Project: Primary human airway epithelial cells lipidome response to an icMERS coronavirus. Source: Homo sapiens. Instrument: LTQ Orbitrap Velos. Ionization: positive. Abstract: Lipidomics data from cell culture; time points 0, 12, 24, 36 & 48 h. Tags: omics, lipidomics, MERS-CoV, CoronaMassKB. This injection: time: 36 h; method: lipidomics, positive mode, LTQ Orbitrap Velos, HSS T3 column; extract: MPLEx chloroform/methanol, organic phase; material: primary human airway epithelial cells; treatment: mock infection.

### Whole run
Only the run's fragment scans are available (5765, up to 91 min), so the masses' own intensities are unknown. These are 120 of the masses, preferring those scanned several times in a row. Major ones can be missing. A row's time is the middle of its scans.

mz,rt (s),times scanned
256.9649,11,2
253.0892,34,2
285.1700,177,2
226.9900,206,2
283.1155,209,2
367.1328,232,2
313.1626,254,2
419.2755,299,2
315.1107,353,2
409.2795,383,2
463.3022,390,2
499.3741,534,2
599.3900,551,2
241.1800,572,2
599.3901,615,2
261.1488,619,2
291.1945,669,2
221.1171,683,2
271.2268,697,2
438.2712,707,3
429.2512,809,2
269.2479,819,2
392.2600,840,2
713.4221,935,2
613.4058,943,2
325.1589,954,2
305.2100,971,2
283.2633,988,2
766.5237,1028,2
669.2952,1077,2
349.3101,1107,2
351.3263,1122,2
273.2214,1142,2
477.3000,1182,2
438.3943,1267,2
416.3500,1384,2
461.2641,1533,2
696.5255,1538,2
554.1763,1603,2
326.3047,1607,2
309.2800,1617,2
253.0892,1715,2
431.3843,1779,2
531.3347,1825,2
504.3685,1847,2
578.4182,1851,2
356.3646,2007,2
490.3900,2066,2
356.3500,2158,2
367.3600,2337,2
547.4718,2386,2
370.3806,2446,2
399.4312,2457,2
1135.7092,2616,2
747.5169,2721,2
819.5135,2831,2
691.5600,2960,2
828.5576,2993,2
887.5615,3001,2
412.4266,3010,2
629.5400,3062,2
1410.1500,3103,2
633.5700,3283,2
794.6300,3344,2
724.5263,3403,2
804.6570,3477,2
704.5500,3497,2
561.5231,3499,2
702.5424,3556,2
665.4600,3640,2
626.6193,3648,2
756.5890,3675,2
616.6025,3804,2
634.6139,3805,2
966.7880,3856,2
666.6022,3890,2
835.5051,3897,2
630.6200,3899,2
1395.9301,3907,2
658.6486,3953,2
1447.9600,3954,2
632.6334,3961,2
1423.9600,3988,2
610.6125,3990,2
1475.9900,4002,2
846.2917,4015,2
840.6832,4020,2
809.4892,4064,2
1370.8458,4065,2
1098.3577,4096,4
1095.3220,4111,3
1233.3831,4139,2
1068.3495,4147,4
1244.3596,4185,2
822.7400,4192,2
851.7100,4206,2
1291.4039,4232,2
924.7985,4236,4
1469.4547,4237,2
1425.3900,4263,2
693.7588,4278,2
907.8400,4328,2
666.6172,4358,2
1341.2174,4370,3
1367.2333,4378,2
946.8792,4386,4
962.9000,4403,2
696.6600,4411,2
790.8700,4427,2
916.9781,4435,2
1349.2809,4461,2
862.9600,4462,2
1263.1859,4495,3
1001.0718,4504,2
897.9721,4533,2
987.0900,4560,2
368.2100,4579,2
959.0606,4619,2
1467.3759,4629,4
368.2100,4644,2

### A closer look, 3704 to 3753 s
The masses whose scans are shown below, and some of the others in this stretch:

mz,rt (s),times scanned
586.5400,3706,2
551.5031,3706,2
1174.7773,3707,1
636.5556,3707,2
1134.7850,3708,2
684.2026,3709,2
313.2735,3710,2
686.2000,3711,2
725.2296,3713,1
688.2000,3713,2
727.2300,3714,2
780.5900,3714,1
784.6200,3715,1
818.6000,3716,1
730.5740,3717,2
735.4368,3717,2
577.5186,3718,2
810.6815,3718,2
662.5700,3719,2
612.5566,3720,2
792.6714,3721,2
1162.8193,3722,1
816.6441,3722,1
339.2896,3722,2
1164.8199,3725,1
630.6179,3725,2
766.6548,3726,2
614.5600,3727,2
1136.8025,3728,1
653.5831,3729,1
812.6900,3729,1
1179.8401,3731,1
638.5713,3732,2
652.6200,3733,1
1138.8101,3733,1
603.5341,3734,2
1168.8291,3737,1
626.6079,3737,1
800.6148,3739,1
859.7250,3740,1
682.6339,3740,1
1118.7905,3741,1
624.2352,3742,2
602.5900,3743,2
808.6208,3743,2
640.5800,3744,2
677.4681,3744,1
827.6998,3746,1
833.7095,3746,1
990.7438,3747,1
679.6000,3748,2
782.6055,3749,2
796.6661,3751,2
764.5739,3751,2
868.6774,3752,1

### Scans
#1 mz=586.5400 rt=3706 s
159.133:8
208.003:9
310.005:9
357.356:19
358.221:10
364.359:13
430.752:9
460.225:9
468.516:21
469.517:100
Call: Tentative composition C35H72NO5+.

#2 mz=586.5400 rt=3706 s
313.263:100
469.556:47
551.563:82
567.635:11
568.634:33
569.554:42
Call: Tentative composition C35H72NO5+.

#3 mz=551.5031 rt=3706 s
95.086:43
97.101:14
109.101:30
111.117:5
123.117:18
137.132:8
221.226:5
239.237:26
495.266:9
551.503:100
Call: The ion is C35H67O4+. Estimated probability 1.00. Class: Glycerolipids.
Assigned peaks:
  95.086 C7H11+
  97.101 C7H13+
  109.101 C8H13+
  111.117 C8H15+
  123.117 C9H15+
  137.132 C10H17+
  221.226 C16H29+
  239.237 C16H31O+
  551.503 C35H67O4+ precursor

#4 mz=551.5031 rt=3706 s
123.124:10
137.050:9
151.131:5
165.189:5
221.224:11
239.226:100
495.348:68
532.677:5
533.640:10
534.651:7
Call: The ion is C35H67O4+. This scan alone may not settle the call.

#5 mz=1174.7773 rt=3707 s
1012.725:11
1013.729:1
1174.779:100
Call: Tentative composition C60H113NNaO19+. Estimated probability 0.51.
Assigned peaks:
  1012.725 C54H103NNaO14+ loss of C6H10O5
  1174.779 C60H113NNaO19+ precursor

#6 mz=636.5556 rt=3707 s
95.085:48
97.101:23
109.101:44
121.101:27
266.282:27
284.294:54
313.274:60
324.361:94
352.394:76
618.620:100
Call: Tentative composition C39H74NO5+. Estimated probability 0.74.
Assigned peaks:
  95.085 C7H11+
  97.101 C7H13+
  109.101 C8H13+
  121.101 C9H13+
  266.282 C18H36N+
  284.294 C18H38NO+
  313.274 C19H37O3+
  324.361 C22H46N+
  352.394 C24H50N+

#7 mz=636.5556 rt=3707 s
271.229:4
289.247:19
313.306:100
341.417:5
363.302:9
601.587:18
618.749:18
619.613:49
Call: Tentative composition C39H74NO5+. This scan alone may not settle the call. Some main peaks are unassigned, so the spectrum may be mixed.

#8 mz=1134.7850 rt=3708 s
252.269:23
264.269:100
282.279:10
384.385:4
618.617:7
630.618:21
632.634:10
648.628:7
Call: Tentatively iGb3Cer d18:1/24:1, CCCCCCCCC=CCCCCCCCCCCCCCC(=O)NC(COC1OC(CO)C(OC2OC(CO)C(O)C(OC3OC(CO)C(O)C(O)C3O)C2O)C(O)C1O)C(O)C=CCCCCCCCCCCCCC or a related isomer (C60H111NO18, [M+H]+). Estimated probability 0.53. Class: Sphingolipids.
Assigned peaks:
  252.269 C17H34N+
  264.269 C18H34N+
  282.279 C18H36NO+
  384.385 C24H50NO2+
  630.618 C42H80NO2+
  632.634 C42H82NO2+
  648.628 C42H82NO3+

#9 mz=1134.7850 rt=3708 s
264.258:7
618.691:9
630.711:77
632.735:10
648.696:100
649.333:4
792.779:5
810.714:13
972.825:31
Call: The ion is C60H112NO18+. This scan alone may not settle the call.

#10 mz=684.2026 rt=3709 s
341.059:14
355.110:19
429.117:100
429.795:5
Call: Reads as siloxane background ion. This scan alone may not settle the call. Estimated probability 0.93.

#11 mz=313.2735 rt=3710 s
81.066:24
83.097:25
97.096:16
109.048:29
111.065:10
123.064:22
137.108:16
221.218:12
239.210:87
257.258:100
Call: The ion is C19H37O3+. This scan alone may not settle the call. Some main peaks are unassigned, so the spectrum may be mixed.

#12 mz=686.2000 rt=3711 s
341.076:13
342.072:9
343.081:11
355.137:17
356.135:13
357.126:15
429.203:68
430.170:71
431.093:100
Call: Reads as siloxane background ion. This scan alone may not settle the call. Estimated probability 0.93.

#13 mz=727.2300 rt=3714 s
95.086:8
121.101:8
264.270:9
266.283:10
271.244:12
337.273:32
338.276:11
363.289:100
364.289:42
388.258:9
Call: Fragments with one fitting formula: 121.101 C9H13+, 95.086 C7H11+.

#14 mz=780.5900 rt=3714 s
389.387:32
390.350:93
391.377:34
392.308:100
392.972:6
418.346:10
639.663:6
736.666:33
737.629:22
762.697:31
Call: Tentative composition C45H83NO7P+. Estimated probability 0.54.

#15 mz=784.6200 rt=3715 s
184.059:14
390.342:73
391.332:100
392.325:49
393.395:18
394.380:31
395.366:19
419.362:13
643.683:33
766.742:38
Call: Tentatively the lipid PA O-42:4 (C45H83O7P, [M+NH4]+). This scan alone may not settle the call. Estimated probability 0.69.
Assigned peaks:
  391.332 C22H48O3P+
  395.366 C29H47+
  419.362 C24H52O3P+

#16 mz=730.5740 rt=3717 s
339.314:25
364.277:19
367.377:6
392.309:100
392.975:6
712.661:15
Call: The ion is C41H81NO7P+. This scan alone may not settle the call. Estimated probability 0.97.

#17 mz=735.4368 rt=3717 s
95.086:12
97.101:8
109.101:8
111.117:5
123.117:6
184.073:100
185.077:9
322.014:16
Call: Fragments with one fitting formula: 123.117 C9H15+, 111.117 C8H15+, 109.101 C8H13+, 97.101 C7H13+, 95.086 C7H11+.

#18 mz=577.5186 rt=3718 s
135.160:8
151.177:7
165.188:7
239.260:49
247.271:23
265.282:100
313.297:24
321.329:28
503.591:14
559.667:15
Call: Tentative composition C37H69O4+.

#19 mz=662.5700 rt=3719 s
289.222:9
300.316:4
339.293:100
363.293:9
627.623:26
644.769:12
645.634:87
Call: Tentative composition C41H76NO5+.

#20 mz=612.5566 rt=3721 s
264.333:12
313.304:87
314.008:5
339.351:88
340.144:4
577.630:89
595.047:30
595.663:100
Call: Tentative composition C37H74NO5+. Some main peaks are unassigned, so the spectrum may be mixed.

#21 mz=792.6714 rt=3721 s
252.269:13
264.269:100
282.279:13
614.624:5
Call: Probably HexCer 42:2;O2, C48H91NO8, as [M+H-H2O]+. Estimated probability 0.82.
Assigned peaks:
  252.269 C17H34N+
  264.269 C18H34N+
  282.279 C18H36NO+
  614.624 C42H80NO+ loss of C6H10O6

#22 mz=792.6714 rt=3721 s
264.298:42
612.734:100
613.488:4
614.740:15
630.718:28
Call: The ion is C48H90NO7+. This scan alone may not settle the call. Some main peaks are unassigned, so the spectrum may be mixed.

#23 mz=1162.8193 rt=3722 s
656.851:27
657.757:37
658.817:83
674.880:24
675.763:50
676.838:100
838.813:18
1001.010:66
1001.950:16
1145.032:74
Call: Tentative composition C62H116NO18+. This ion alone may not settle the call.

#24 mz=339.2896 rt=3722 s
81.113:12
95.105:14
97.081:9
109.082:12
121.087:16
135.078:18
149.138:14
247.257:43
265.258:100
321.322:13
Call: The ion is C21H39O3+. This scan alone may not settle the call. Some main peaks are unassigned, so the spectrum may be mixed.

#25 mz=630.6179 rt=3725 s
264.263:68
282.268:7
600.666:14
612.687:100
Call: The ion is C42H80NO2+. This scan alone may not settle the call. Some main peaks are unassigned, so the spectrum may be mixed.

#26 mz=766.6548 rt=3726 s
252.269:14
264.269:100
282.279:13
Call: Likely formula C46H89NO8 ([M+H-H2O]+, ion C46H88NO7+). Estimated probability 0.99. Class: Sphingolipids.
Assigned peaks:
  252.269 C17H34N+
  264.269 C18H34N+
  282.279 C18H36NO+

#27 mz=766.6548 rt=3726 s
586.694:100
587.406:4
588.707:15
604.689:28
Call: Tentative composition C46H88NO7+. Some main peaks are unassigned, so the spectrum may be mixed.

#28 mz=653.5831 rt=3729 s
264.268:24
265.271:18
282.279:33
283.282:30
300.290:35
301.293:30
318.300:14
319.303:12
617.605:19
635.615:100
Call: Precursor loses HCl to 617.605.

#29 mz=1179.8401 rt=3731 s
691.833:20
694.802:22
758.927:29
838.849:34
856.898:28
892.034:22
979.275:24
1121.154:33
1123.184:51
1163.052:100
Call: Tentative composition C62H119N2O18+. This ion alone may not settle the call. Some main peaks are unassigned, so the spectrum may be mixed.

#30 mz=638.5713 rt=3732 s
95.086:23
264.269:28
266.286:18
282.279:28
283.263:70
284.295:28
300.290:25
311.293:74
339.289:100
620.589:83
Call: Tentative composition C39H76NO5+. This scan alone may not settle the call. Estimated probability 0.84.
Assigned peaks:
  95.086 C7H11+
  264.269 C18H34N+
  266.286 C18H36N+
  282.279 C18H36NO+
  283.263 C18H35O2+
  284.295 C18H38NO+
  300.290 C18H38NO2+
  311.293 C20H39O2+
  339.289 C21H39O3+

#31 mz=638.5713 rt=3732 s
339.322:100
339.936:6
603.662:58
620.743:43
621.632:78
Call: The ion is C39H76NO5+. This scan alone may not settle the call. Some main peaks are unassigned, so the spectrum may be mixed.

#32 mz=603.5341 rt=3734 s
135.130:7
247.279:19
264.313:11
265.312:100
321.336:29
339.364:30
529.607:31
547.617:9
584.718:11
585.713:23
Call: Tentative composition C39H71O4+.

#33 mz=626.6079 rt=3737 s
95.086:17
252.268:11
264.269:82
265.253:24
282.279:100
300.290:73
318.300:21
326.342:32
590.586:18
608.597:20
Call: Tentatively the lipid Cer 39:0;O3 (C39H79NO4, [M+H]+). Estimated probability 0.59.
Assigned peaks:
  95.086 C7H11+
  252.268 C17H34N+
  264.269 C18H34N+
  265.253 C18H33O+
  282.279 C18H36NO+
  300.290 C18H38NO2+
  318.300 C18H40NO3+
  326.342 C21H44NO+
  590.586 C39H76NO2+ loss of 2 H2O
  608.597 C39H78NO3+ loss of H2O

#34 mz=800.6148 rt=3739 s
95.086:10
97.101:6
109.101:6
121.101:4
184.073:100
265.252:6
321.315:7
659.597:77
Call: The ion is C45H87NO8P+. Estimated probability 1.00. Class: Glycerophospholipids.
Assigned peaks:
  95.086 C7H11+
  97.101 C7H13+
  109.101 C8H13+
  121.101 C9H13+
  184.073 C5H15NO4P+
  265.252 C18H33O+
  321.315 C22H41O+
  659.597 C43H79O4+ loss of C2H8NO4P

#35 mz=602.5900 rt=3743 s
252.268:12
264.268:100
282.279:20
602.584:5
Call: Lipid: Cer 18:1;O2/22:1 (C40H77NO3, [M+H-H2O]+).
Assigned peaks:
  252.268 C17H34N+
  264.268 C18H34N+
  282.279 C18H36NO+
  602.584 C40H76NO2+ precursor

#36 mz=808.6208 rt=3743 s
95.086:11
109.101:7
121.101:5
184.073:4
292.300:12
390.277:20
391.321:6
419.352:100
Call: Tentative composition C47H87NO7P+. Estimated probability 0.83.
Assigned peaks:
  95.086 C7H11+
  109.101 C8H13+
  121.101 C9H13+
  184.073 C5H15NO4P+
  292.300 C20H38N+
  391.321 C25H43O3+
  419.352 C27H47O3+

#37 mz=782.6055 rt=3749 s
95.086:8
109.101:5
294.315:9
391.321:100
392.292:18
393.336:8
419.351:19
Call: The ion is C45H85NO7P+. Estimated probability 1.00.
Assigned peaks:
  95.086 C7H11+
  109.101 C8H13+
  294.315 C20H40N+
  391.321 C25H43O3+
  393.336 C25H45O3+
  419.351 C27H47O3+

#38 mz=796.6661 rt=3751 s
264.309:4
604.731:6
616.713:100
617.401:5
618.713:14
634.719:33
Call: The ion is C47H90NO8+. This scan alone may not settle the call. Some main peaks are unassigned, so the spectrum may be mixed.

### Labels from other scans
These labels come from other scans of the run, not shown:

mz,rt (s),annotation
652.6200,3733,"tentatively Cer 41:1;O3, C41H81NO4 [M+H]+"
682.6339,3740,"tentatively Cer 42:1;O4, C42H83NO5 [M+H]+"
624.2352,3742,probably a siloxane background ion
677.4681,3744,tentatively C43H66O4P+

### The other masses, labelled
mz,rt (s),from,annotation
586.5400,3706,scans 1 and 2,tentatively C35H72NO5+
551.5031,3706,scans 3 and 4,C35H67O4+
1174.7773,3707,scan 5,tentatively C60H113NNaO19+
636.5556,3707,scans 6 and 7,tentatively C39H74NO5+
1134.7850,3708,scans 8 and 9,"tentatively iGb3Cer d18:1/24:1 or an isomer, C60H111NO18 [M+H]+"
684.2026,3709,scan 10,probably a siloxane background ion
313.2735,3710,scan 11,probably C19H37O3+ (the spectrum may be mixed)
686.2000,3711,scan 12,probably a siloxane background ion
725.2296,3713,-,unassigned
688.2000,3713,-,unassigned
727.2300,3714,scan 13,unassigned
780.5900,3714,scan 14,tentatively C45H83NO7P+
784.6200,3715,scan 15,"tentatively PA O-42:4, C45H83O7P [M+NH4]+"
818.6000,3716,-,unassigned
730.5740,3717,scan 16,probably C41H81NO7P+
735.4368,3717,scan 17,unassigned
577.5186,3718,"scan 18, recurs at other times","tentatively C37H69O4+ (perhaps background, or a peak's tail)"
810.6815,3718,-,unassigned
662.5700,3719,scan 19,tentatively C41H76NO5+
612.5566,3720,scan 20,tentatively C37H74NO5+ (the spectrum may be mixed)
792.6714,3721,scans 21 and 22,"likely HexCer 42:2;O2, C48H91NO8 [M+H-H2O]+"
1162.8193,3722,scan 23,tentatively C62H116NO18+
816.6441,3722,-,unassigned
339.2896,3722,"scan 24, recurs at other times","probably C21H39O3+ (the spectrum may be mixed) (perhaps background, or a peak's tail)"
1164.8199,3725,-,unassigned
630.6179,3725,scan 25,probably C42H80NO2+ (the spectrum may be mixed)
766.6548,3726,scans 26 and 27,probably C46H89NO8 [M+H-H2O]+
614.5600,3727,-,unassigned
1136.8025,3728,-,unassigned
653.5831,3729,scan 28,unassigned
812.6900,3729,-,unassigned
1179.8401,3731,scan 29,tentatively C62H119N2O18+ (the spectrum may be mixed)
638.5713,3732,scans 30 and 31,tentatively C39H76NO5+
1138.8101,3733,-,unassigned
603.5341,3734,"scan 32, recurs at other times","tentatively C39H71O4+ (perhaps background, or a peak's tail)"
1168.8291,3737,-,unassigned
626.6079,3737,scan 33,"tentatively Cer 39:0;O3, C39H79NO4 [M+H]+"
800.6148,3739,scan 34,C45H87NO8P+
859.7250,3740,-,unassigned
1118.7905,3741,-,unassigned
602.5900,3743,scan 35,"Cer 18:1;O2/22:1, C40H77NO3 [M+H-H2O]+"
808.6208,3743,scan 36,tentatively C47H87NO7P+
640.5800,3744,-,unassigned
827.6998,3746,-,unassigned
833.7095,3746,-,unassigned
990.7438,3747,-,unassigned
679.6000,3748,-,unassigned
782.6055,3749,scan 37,C45H85NO7P+
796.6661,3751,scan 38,probably C47H90NO8+ (the spectrum may be mixed)
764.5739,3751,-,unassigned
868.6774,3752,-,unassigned